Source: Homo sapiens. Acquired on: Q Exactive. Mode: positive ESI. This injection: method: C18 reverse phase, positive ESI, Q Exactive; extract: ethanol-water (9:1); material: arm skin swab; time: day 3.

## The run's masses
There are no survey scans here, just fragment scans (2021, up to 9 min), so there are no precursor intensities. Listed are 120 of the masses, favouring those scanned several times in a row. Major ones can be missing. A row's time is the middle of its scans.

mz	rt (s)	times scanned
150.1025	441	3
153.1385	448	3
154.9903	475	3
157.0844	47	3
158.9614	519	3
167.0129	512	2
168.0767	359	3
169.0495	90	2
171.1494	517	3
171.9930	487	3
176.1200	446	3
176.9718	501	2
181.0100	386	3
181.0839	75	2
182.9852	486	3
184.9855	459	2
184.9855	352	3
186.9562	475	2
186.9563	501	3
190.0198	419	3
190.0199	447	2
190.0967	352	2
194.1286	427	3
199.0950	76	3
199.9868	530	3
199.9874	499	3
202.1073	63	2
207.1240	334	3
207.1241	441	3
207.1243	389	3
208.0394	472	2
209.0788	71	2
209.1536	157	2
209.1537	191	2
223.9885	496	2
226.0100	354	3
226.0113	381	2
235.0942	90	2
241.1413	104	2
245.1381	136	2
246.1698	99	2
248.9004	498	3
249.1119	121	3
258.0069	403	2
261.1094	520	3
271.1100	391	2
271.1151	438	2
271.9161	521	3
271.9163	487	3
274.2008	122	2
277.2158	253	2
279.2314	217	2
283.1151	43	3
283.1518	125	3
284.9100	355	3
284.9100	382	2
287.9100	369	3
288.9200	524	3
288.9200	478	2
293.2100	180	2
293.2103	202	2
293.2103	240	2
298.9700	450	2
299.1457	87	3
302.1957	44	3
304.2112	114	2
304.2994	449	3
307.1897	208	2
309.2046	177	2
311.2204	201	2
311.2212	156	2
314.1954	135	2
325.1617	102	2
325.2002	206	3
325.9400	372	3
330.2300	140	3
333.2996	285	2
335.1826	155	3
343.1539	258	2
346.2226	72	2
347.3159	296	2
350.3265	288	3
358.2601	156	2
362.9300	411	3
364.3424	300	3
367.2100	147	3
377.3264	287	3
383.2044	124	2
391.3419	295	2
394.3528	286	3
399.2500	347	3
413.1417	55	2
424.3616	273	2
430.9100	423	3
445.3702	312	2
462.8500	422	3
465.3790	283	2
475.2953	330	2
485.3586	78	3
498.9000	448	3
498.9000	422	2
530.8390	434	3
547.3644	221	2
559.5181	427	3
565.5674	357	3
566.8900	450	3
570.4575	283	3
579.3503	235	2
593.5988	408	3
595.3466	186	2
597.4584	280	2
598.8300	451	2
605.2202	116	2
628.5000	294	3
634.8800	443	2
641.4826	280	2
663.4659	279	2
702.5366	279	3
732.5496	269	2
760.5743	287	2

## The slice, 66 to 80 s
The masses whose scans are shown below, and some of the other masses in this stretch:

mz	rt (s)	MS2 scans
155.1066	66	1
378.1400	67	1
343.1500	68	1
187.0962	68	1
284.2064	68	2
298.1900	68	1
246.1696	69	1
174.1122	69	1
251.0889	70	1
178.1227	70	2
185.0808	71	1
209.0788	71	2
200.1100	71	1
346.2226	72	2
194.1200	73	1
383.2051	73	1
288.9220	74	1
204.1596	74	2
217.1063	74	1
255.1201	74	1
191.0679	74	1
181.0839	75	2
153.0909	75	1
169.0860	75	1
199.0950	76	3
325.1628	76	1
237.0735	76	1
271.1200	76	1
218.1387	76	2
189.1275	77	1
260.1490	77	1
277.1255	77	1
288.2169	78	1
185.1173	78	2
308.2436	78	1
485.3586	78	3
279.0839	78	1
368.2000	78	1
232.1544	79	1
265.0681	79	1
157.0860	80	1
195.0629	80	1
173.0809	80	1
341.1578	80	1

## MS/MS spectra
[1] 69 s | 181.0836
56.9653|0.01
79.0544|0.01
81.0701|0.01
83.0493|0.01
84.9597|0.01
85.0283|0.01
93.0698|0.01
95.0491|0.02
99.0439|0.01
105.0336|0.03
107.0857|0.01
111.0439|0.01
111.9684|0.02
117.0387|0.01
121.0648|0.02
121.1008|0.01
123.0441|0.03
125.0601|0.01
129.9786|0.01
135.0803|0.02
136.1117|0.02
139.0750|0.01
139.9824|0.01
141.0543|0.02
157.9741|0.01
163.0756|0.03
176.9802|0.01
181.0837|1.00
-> Tentative composition C8H14NaO3+.

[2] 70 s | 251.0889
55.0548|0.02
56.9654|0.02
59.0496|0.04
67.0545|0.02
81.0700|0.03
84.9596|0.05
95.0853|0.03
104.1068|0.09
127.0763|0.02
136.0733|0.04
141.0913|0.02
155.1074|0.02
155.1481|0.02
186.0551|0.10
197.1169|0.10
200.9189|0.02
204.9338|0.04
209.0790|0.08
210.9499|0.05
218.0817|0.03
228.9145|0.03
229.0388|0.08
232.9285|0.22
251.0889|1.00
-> Tentative composition C11H16NaO5+. This scan alone may not settle the call.

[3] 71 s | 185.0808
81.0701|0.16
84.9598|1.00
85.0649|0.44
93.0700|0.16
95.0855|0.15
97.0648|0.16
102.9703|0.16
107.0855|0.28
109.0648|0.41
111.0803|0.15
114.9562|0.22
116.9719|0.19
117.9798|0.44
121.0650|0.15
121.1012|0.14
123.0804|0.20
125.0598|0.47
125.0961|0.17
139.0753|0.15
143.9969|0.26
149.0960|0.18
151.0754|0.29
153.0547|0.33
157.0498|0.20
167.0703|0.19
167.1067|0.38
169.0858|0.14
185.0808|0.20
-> C9H13O4+; most likely C9H12O4 as [M+H]+. No structure assigned.
Peak assignments: 81.0701: C6H9+ | 85.0649: C5H9O+ | 93.0700: C7H9+ (loss of C2H4O4) | 95.0855: C7H11+ (loss of C2H2O4) | 97.0648: C6H9O+ (loss of C3H4O3) | 107.0855: C8H11+ (loss of CH2O4) | 109.0648: C7H9O+ (loss of C2H4O3) | 111.0803: C7H11O+ (loss of C2H2O3) | 121.0650: C8H9O+ (loss of CH2O2 + H2O) | 123.0804: C8H11O+ (loss of CH2O3) | 125.0598: C7H9O2+ (loss of C2H4O2) | 139.0753: C8H11O2+ (loss of CH2O2) | 153.0547: C8H9O3+ (loss of CH4O) | 157.0498: C7H9O4+ (loss of C2H4) | 167.0703: C9H11O3+ (loss of H2O) | 185.0808: C9H13O4+ (precursor)

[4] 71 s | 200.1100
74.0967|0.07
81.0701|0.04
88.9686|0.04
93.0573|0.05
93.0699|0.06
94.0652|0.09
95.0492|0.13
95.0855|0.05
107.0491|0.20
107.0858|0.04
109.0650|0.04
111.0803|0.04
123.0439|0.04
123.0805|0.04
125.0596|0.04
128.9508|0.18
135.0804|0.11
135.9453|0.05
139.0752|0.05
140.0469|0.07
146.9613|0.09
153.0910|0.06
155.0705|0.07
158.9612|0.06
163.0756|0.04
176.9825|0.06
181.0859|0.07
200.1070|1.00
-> Low-mass fragments fit 107.0858 C8H11+, 95.0855 C7H11+, 94.0652 C6H8N+, 93.0699 C7H9+, 81.0701 C6H9+, 74.0967 C4H12N+. Formula: undetermined. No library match.

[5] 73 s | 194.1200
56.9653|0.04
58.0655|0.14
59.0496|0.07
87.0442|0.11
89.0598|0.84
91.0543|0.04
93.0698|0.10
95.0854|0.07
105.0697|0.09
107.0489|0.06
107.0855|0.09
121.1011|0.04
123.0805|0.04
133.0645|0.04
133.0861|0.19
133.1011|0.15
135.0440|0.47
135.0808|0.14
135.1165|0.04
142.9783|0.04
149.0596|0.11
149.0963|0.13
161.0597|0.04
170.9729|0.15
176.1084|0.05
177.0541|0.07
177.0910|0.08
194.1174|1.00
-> C11H16NO2+; most likely C11H15NO2 as [M+H]+. No structure assigned.
Peak assignments: 58.0655: C3H8N+ | 59.0496: C3H7O+ | 87.0442: C4H7O2+ | 91.0543: C7H7+ | 93.0698: C7H9+ | 95.0854: C7H11+ (loss of C4H5NO2) | 105.0697: C8H9+ (loss of C3H7NO2) | 107.0489: C7H7O+ (loss of C4H9NO) | 107.0855: C8H11+ (loss of C3H5NO2) | 121.1011: C9H13+ (loss of C2H3NO2) | 123.0805: C8H11O+ (loss of C3H5NO) | 133.0645: C9H9O+ (loss of C2H7NO) | 133.1011: C10H13+ (loss of CH3NO2) | 135.0440: C8H7O2+ (loss of C3H9N) | 135.0808: C9H11O+ (loss of C2H5NO) | 135.1165: C10H15+ (loss of CHNO2) | 149.0596: C9H9O2+ (loss of C2H7N) | 149.0963: C10H13O+ (loss of CH3NO) | 177.0910: C11H13O2+ (loss of NH3) | 194.1174: C11H16NO2+ (precursor)

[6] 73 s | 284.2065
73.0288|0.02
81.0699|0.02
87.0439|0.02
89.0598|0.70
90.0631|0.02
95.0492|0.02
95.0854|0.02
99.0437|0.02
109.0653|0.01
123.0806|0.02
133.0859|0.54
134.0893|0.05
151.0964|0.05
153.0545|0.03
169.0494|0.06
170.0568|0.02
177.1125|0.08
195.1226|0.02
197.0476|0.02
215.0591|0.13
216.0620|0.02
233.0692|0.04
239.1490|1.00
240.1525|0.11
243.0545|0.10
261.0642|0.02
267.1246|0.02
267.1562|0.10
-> C12H30NO6+; most likely C12H26O6 as [M+NH4]+. No structure assigned. Class: Organooxygen compounds.
Ranked candidates for C12H26O6 [M+NH4]+: 3,6,9,12,15-Pentaoxaheptadecan-1-ol, CCOCCOCCOCCOCCOCCO 0.30 | none of these 0.70
Peak assignments: 89.0598: C4H9O2+ | 133.0859: C6H13O3+ | 151.0964: C6H15O4+ | 239.1490: C10H23O6+ (loss of C2H7N)

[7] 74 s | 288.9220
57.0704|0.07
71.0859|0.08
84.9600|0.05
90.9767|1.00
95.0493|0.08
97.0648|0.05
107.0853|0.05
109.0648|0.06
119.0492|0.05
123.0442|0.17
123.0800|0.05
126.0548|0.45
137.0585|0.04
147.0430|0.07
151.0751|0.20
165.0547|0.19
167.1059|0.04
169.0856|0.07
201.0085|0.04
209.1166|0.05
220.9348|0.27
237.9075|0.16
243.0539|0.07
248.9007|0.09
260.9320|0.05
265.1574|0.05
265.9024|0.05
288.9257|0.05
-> Likely inorganic or metal-containing ion. This scan alone may not settle the call.

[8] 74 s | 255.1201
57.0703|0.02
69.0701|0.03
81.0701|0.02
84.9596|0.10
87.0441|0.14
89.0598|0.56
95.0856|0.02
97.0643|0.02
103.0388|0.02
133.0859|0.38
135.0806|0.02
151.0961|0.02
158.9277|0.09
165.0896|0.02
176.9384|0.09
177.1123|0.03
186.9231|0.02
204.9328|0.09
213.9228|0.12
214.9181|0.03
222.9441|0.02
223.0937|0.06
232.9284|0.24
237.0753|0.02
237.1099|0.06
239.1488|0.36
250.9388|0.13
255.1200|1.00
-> C11H20NaO5+; most likely C11H20O5 as [M+Na]+. No structure assigned. This scan alone may not settle the call.
Peak assignments: 69.0701: C5H9+ | 87.0441: C4H7O2+ | 89.0598: C4H9O2+ | 95.0856: C7H11+ | 133.0859: C6H13O3+ | 177.1123: C8H17O4+ (loss of C3H3NaO) | 223.0937: C10H16NaO4+ (loss of CH4O) | 237.1099: C11H18NaO4+ (loss of H2O) | 255.1200: C11H20NaO5+ (precursor)

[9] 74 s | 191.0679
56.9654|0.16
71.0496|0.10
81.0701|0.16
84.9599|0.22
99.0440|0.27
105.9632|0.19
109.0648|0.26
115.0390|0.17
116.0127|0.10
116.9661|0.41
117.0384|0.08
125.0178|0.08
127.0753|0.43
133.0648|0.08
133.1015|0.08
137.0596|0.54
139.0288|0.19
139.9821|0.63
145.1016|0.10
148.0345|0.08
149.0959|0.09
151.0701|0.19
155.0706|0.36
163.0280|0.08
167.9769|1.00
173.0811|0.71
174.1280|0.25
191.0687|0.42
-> Ion formula C9H12NaO3+; adduct and structure open. This ion alone may not settle the call. Some main peaks are unassigned, so the spectrum may be mixed.

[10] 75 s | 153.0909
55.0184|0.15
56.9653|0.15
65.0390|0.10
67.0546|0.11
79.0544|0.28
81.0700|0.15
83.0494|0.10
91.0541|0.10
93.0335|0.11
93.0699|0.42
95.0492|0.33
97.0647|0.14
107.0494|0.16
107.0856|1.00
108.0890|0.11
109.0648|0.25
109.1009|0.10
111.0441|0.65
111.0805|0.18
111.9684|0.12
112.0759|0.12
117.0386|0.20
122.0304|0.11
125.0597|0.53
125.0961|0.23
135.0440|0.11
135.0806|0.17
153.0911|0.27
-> C9H13O2+; most likely C9H12O2 as [M+H]+. No structure assigned.
Peak assignments: 55.0184: C3H3O+ (loss of C6H10O) | 65.0390: C5H5+ (loss of C4H8O2) | 67.0546: C5H7+ (loss of C4H6O2) | 79.0544: C6H7+ (loss of C3H6O2) | 81.0700: C6H9+ (loss of C3H4O2) | 83.0494: C5H7O+ (loss of C4H6O) | 91.0541: C7H7+ (loss of C2H6O2) | 93.0335: C6H5O+ (loss of C3H8O) | 93.0699: C7H9+ (loss of C2H4O2) | 95.0492: C6H7O+ (loss of C3H6O) | 97.0647: C6H9O+ (loss of C3H4O) | 107.0494: C7H7O+ (loss of C2H6O) | 107.0856: C8H11+ (loss of CH2O2) | 109.0648: C7H9O+ (loss of C2H4O) | 109.1009: C8H13+ (loss of CO2) | 111.0441: C6H7O2+ (loss of C3H6) | 111.0805: C7H11O+ (loss of C2H2O) | 125.0597: C7H9O2+ (loss of C2H4) | 125.0961: C8H13O+ (loss of CO) | 135.0806: C9H11O+ (loss of H2O) | 153.0911: C9H13O2+ (precursor)

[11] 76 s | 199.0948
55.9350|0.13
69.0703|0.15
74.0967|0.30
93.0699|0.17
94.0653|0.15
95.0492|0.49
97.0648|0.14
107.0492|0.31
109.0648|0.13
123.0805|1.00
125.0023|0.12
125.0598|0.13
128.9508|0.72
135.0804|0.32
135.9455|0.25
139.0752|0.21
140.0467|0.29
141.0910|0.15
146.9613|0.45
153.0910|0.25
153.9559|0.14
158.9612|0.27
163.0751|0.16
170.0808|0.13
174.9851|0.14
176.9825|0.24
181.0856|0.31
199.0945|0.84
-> Low-mass fragments fit 94.0653 C6H8N+, 93.0699 C7H9+, 69.0703 C5H9+. Formula: undetermined. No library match.

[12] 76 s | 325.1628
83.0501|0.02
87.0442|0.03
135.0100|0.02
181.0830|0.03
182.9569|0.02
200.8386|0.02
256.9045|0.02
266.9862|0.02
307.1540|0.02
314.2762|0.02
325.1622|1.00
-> Tentative composition C15H26NaO6+. This scan alone may not settle the call.

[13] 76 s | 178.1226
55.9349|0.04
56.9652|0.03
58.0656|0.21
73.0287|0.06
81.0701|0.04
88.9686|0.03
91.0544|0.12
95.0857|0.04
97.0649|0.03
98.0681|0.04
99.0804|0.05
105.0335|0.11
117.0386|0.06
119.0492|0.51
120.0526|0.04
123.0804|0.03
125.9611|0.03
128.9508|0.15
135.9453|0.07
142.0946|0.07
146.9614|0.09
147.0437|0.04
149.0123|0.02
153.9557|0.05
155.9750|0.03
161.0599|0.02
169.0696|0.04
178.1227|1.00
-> C11H16NO+; most likely C11H16NO as [M]+. No structure assigned.
Ranked candidates for C11H16NO [M]+: trimethyl(phenacyl)azanium, C[N+](C)(C)CC(=O)c1ccccc1 0.50 | none of these 0.50
Peak assignments: 58.0656: C3H8N+ | 81.0701: C6H9+ (loss of C5H7NO) | 91.0544: C7H7+ (loss of C4H9NO) | 95.0857: C7H11+ (loss of C4H5NO) | 97.0649: C6H9O+ (loss of C5H7N) | 99.0804: C6H11O+ (loss of C5H5N) | 105.0335: C7H5O+ (loss of C4H11N) | 119.0492: C8H7O+ (loss of C3H9N) | 123.0804: C8H11O+ (loss of C3H5N) | 178.1227: C11H16NO+ (precursor)

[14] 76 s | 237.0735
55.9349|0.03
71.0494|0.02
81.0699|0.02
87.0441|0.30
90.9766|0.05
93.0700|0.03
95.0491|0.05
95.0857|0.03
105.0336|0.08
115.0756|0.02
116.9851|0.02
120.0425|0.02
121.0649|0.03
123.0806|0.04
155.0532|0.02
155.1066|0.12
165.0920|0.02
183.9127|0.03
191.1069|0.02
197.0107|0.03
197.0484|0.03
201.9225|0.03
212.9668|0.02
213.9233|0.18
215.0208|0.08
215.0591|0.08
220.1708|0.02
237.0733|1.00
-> Tentative composition C10H14NaO5+. This scan alone may not settle the call.

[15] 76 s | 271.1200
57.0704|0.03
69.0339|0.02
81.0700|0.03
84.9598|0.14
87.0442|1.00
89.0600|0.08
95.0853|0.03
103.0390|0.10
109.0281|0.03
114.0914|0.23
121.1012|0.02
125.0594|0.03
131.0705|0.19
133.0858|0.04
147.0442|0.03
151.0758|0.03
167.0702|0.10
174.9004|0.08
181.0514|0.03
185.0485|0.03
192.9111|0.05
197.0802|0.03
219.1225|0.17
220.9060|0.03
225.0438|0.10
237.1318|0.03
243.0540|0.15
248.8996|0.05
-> Low-mass fragments fit 89.0600 C4H9O2+, 87.0442 C4H7O2+. Formula: undetermined. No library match.

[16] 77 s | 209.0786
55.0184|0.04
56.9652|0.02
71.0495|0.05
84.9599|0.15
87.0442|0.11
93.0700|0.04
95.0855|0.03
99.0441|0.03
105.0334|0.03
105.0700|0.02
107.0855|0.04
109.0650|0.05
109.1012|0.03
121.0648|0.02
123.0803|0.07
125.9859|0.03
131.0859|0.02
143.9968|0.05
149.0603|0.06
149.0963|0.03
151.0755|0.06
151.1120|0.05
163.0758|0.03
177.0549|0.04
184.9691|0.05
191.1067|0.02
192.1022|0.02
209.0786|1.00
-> C9H14NaO4+; most likely C9H14O4 as [M+Na]+. No structure assigned. This ion alone may not settle the call.
Peak assignments: 55.0184: C3H3O+ | 71.0495: C4H7O+ | 87.0442: C4H7O2+ | 93.0700: C7H9+ | 95.0855: C7H11+ | 99.0441: C5H7O2+ | 105.0334: C7H5O+ | 105.0700: C8H9+ | 107.0855: C8H11+ | 109.0650: C7H9O+ | 121.0648: C8H9O+ | 123.0803: C8H11O+ (loss of CH3NaO3) | 149.0603: C9H9O2+ | 151.0755: C9H11O2+ | 209.0786: C9H14NaO4+ (precursor)

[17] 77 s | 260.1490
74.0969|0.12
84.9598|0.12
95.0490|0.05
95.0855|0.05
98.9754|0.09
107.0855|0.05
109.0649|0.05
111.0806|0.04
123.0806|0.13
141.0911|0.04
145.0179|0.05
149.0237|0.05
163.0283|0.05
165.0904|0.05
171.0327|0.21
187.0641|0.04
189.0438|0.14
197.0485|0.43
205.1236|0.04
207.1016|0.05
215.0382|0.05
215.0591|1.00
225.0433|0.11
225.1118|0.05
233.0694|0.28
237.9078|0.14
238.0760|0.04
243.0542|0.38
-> Tentative composition C12H22NO5+. This scan alone may not settle the call. Some main peaks are unassigned, so the spectrum may be mixed.

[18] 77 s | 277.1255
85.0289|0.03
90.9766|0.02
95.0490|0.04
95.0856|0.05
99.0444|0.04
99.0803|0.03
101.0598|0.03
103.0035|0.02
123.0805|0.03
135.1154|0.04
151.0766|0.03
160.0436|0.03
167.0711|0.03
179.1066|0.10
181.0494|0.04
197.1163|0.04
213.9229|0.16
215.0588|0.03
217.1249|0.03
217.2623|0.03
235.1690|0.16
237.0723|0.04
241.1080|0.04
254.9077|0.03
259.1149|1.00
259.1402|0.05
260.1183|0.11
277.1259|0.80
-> C10H22NaO7+; most likely C10H22O7 as [M+Na]+. No structure assigned. This scan alone may not settle the call.
Peak assignments: 95.0490: C6H7O+ | 95.0856: C7H11+ | 259.1149: C10H20NaO6+ (loss of H2O) | 277.1259: C10H22NaO7+ (precursor)

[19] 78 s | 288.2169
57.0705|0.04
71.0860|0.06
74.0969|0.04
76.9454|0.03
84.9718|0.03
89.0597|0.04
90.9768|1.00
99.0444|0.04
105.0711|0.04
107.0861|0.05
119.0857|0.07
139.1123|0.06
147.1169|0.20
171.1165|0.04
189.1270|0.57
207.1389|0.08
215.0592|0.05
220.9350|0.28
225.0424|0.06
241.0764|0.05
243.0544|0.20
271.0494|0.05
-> Tentative composition C15H30NO4+. This scan alone may not settle the call. Some main peaks are unassigned, so the spectrum may be mixed.

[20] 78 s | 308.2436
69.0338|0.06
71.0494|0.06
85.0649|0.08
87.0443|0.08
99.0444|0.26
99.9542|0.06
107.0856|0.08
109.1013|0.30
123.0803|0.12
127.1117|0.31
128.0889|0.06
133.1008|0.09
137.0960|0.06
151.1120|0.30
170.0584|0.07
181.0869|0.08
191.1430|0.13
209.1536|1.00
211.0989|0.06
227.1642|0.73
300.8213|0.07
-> C15H34NO5+; most likely C15H30O5 as [M+NH4]+. No structure assigned.
Peak assignments: 69.0338: C4H5O+ | 71.0494: C4H7O+ | 85.0649: C5H9O+ | 87.0443: C4H7O2+ | 99.0444: C5H7O2+ | 107.0856: C8H11+ | 109.1013: C8H13+ | 123.0803: C8H11O+ | 127.1117: C8H15O+ | 133.1008: C10H13+ | 137.0960: C9H13O+ | 151.1120: C10H15O+ | 191.1430: C13H19O+ | 209.1536: C13H21O2+ | 227.1642: C13H23O3+

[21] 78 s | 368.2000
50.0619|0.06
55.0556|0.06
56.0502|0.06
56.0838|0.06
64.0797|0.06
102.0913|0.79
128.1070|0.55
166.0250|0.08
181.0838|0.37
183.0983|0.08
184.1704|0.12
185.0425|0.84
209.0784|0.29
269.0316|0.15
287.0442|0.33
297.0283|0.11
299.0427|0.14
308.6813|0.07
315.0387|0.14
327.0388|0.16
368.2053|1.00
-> Low-mass fragments fit 56.0502 C3H6N+. Formula candidates: C18H30N3O3S+, score 0.09. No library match.

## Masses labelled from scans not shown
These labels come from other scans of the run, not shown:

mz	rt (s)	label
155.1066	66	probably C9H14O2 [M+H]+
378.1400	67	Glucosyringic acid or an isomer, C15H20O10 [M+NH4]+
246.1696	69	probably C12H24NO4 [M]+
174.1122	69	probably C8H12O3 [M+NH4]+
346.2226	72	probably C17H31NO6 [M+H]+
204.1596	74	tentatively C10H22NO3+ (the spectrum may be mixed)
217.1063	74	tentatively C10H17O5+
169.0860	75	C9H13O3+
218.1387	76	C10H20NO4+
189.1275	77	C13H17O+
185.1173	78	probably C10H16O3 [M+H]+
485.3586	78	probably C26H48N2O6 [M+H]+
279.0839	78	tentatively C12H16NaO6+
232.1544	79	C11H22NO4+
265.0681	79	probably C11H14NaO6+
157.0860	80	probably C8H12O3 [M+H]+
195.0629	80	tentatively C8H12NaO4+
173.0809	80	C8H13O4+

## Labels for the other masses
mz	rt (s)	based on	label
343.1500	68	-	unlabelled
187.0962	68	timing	probably [M+H]+ of the molecule that gives 209.0788 (C9H14O4)
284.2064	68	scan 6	probably C12H26O6 [M+NH4]+
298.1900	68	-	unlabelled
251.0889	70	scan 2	tentatively C11H16NaO5+
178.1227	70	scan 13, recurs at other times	probably C11H16NO [M]+ (perhaps background, or a peak's tail)
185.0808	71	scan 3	probably C9H12O4 [M+H]+
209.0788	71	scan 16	probably C9H14O4 [M+Na]+
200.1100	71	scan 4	unlabelled
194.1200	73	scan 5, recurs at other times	probably C11H15NO2 [M+H]+ (perhaps background, or a peak's tail)
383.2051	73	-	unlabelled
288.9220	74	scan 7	probably an inorganic or metal-containing ion
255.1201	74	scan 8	probably C11H20O5 [M+Na]+
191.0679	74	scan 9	probably C9H12NaO3+ (the spectrum may be mixed)
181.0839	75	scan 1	tentatively C8H14NaO3+
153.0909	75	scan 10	probably C9H12O2 [M+H]+
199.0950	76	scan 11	unlabelled
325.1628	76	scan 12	tentatively C15H26NaO6+
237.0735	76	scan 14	tentatively C10H14NaO5+
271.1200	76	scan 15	unlabelled
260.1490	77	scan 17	tentatively C12H22NO5+ (the spectrum may be mixed)
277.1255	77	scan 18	probably C10H22O7 [M+Na]+
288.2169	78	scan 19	tentatively C15H30NO4+ (the spectrum may be mixed)
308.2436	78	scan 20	probably C15H30O5 [M+NH4]+
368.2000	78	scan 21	unlabelled
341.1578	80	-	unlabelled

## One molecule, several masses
- At 71 s, 2 masses probably come from one molecule, C9H14O4: 209.0788 [M+Na]+ and 187.0962 [M+H]+.